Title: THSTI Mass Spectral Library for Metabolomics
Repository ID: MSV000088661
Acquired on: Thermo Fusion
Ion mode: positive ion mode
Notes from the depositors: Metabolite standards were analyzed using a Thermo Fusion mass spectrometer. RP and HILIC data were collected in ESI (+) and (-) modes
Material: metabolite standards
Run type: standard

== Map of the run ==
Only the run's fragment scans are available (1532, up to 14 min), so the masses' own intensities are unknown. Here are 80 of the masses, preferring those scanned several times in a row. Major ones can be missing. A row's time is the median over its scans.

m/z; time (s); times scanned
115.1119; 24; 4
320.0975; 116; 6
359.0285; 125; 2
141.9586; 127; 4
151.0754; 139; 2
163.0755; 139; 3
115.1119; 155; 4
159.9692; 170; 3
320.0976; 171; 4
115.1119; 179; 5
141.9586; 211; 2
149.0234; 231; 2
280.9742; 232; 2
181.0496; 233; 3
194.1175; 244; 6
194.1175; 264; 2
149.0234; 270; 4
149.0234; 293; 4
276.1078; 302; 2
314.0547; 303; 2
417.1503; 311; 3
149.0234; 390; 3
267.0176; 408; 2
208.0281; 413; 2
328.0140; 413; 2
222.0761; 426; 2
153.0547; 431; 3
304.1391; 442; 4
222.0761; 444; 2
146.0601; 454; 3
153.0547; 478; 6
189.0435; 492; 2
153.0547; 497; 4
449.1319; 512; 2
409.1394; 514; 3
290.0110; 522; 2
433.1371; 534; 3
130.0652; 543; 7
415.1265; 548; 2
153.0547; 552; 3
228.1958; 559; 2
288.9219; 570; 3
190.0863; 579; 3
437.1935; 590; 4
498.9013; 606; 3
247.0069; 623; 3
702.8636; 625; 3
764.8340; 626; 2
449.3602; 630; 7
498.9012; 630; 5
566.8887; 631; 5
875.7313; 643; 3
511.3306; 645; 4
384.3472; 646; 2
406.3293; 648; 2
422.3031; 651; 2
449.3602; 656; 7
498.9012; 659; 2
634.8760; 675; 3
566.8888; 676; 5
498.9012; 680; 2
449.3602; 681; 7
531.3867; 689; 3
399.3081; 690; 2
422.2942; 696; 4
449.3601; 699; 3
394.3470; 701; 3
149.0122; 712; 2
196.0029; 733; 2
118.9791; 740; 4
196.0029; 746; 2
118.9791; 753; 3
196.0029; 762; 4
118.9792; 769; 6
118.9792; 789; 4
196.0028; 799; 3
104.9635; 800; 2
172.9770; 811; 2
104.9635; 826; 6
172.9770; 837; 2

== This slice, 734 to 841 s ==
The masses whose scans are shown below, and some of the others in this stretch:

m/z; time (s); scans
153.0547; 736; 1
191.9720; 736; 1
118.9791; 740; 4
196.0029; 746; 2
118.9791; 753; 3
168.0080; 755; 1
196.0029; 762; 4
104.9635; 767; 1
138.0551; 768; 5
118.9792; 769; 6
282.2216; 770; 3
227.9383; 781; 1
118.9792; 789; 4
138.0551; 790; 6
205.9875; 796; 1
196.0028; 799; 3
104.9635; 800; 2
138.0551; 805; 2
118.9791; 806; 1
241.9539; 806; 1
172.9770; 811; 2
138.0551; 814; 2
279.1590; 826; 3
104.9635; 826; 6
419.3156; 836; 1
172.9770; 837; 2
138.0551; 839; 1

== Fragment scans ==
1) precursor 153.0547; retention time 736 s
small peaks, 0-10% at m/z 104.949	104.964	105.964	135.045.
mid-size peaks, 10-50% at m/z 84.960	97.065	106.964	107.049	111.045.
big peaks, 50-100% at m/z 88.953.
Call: Ion formula C8H9O3+; adduct and structure open. Some main peaks are unassigned, so the spectrum may be mixed.

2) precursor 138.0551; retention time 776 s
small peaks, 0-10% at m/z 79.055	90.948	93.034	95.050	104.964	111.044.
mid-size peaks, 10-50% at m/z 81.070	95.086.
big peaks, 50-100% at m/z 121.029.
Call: Ion formula C7H8NO2+; adduct and structure open. Confidence 1.00.
Assigned peaks: 79.055 = C6H7+ (CHNO2 lost); 93.034 = C6H5O+ (CH3NO lost); 95.050 = C6H7O+ (HNCO lost); 111.044 = C6H7O2+ (HCN lost); 121.029 = C7H5O2+ (NH3 lost)

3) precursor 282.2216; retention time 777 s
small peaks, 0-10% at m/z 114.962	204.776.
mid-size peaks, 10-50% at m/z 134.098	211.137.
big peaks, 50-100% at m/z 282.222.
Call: C20H28N+; most likely C20H27N as [M+H]+. No structure assigned. Confidence 0.90.
Assigned peaks: 134.098 = C9H12N+; 211.137 = C15H17N+•; 282.222 = precursor

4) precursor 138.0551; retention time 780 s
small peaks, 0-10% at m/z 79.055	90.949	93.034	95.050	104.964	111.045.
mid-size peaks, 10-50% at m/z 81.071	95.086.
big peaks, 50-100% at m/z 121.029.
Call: Ion formula C7H8NO2+; adduct and structure open. Confidence 1.00.
Assigned peaks: 93.034 = C6H5O+ (CH3NO lost); 95.050 = C6H7O+ (HNCO lost); 111.045 = C6H7O2+ (HCN lost); 121.029 = C7H5O2+ (NH3 lost)

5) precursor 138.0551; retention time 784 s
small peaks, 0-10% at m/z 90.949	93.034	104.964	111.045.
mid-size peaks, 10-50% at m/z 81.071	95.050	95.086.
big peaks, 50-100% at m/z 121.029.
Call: Ion formula C7H8NO2+; adduct and structure open. Confidence 1.00.
Assigned peaks: 93.034 = C6H5O+ (CH3NO lost); 95.050 = C6H7O+ (HNCO lost); 111.045 = C6H7O2+ (HCN lost); 121.029 = C7H5O2+ (NH3 lost)

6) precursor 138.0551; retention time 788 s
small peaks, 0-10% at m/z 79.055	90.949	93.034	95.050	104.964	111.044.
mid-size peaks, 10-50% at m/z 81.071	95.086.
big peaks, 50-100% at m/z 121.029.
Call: Ion formula C7H8NO2+; adduct and structure open. Confidence 1.00.
Assigned peaks: 79.055 = C6H7+ (CHNO2 lost); 93.034 = C6H5O+ (CH3NO lost); 95.050 = C6H7O+ (HNCO lost); 111.044 = C6H7O2+ (HCN lost); 121.029 = C7H5O2+ (NH3 lost)

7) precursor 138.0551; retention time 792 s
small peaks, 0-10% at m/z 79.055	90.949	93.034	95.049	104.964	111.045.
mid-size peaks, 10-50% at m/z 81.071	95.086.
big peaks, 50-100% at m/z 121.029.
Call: Ion formula C7H8NO2+; adduct and structure open. Confidence 1.00.
Assigned peaks: 79.055 = C6H7+ (CHNO2 lost); 93.034 = C6H5O+ (CH3NO lost); 95.049 = C6H7O+ (HNCO lost); 111.045 = C6H7O2+ (HCN lost); 121.029 = C7H5O2+ (NH3 lost)

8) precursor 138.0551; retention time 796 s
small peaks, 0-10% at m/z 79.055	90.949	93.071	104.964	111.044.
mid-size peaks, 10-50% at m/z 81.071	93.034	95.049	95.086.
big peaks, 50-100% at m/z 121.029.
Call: Ion formula C7H8NO2+; adduct and structure open. Confidence 1.00.
Assigned peaks: 79.055 = C6H7+ (CHNO2 lost); 93.034 = C6H5O+ (CH3NO lost); 95.049 = C6H7O+ (HNCO lost); 111.044 = C6H7O2+ (HCN lost); 121.029 = C7H5O2+ (NH3 lost)

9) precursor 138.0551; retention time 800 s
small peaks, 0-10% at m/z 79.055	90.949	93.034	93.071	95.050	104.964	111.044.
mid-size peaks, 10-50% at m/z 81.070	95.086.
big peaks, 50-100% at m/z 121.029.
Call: Ion formula C7H8NO2+; adduct and structure open. Confidence 0.98.
Assigned peaks: 79.055 = C6H7+ (CHNO2 lost); 93.034 = C6H5O+ (CH3NO lost); 95.050 = C6H7O+ (HNCO lost); 111.044 = C6H7O2+ (HCN lost); 121.029 = C7H5O2+ (NH3 lost)

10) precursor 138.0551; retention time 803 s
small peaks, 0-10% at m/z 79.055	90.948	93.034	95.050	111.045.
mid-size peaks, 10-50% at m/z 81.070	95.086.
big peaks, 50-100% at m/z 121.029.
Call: Ion formula C7H8NO2+; adduct and structure open. Confidence 1.00.
Assigned peaks: 79.055 = C6H7+ (CHNO2 lost); 93.034 = C6H5O+ (CH3NO lost); 95.050 = C6H7O+ (HNCO lost); 111.045 = C6H7O2+ (HCN lost); 121.029 = C7H5O2+ (NH3 lost)

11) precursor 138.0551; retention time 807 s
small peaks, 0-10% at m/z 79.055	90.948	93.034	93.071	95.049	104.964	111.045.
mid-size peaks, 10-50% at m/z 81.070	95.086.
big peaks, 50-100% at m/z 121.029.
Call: Ion formula C7H8NO2+; adduct and structure open. Confidence 1.00.
Assigned peaks: 79.055 = C6H7+ (CHNO2 lost); 93.034 = C6H5O+ (CH3NO lost); 95.049 = C6H7O+ (HNCO lost); 111.045 = C6H7O2+ (HCN lost); 121.029 = C7H5O2+ (NH3 lost)

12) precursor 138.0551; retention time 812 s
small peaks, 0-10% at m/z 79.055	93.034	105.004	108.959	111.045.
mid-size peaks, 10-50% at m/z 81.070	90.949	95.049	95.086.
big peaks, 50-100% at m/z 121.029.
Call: Ion formula C7H8NO2+; adduct and structure open. Confidence 1.00.
Assigned peaks: 79.055 = C6H7+ (CHNO2 lost); 93.034 = C6H5O+ (CH3NO lost); 95.049 = C6H7O+ (HNCO lost); 111.045 = C6H7O2+ (HCN lost); 121.029 = C7H5O2+ (NH3 lost)

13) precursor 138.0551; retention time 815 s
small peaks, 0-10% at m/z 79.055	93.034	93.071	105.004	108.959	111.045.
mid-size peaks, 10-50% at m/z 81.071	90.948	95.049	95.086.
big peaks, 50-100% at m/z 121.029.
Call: Ion formula C7H8NO2+; adduct and structure open. Confidence 1.00.
Assigned peaks: 79.055 = C6H7+ (CHNO2 lost); 93.034 = C6H5O+ (CH3NO lost); 95.049 = C6H7O+ (HNCO lost); 111.045 = C6H7O2+ (HCN lost); 121.029 = C7H5O2+ (NH3 lost)

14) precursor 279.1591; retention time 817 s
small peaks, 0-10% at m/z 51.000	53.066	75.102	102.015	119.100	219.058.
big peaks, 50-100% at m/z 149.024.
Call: C16H23O4+; most likely C16H22O4 as [M+H]+. No structure assigned. Confidence 0.95. Class: Benzene and substituted derivatives.
Assigned peaks: 149.024 = C8H5O3+

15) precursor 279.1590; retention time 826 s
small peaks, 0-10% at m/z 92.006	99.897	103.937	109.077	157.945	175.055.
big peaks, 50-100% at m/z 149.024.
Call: C16H23O4+; most likely C16H22O4 as [M+H]+. No structure assigned. Confidence 0.95.
Assigned peaks: 149.024 = C8H5O3+

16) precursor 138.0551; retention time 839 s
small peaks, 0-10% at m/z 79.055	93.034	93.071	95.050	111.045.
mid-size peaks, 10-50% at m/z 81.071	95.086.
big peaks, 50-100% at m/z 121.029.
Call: Ion formula C7H8NO2+; adduct and structure open. Confidence 1.00.
Assigned peaks: 79.055 = C6H7+ (CHNO2 lost); 93.034 = C6H5O+ (CH3NO lost); 95.050 = C6H7O+ (HNCO lost); 111.045 = C6H7O2+ (HCN lost); 121.029 = C7H5O2+ (NH3 lost)

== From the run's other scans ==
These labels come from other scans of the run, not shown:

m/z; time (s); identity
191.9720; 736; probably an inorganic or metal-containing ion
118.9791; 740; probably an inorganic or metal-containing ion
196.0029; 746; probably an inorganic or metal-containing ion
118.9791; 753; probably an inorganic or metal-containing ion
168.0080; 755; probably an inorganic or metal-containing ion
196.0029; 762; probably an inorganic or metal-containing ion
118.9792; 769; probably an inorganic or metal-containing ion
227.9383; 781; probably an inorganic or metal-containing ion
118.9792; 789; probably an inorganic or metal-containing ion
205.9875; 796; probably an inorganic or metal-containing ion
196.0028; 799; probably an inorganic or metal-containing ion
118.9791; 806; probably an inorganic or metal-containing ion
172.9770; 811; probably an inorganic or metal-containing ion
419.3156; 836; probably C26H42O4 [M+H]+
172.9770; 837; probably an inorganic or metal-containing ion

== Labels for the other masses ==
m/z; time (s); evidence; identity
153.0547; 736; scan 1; probably C8H9O3+ (the spectrum may be mixed)
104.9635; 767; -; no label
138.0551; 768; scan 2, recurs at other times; C7H8NO2+ (perhaps background, or a peak's tail)
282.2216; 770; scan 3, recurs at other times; probably C20H27N [M+H]+ (perhaps background, or a peak's tail)
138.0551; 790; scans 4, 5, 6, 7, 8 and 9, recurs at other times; C7H8NO2+ (perhaps background, or a peak's tail)
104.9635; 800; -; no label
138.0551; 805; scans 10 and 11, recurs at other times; C7H8NO2+ (perhaps background, or a peak's tail)
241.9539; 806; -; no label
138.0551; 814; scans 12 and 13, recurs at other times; C7H8NO2+ (perhaps background, or a peak's tail)
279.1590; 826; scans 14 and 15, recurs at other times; probably C16H22O4 [M+H]+ (perhaps background, or a peak's tail)
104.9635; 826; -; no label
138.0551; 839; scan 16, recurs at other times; C7H8NO2+ (perhaps background, or a peak's tail)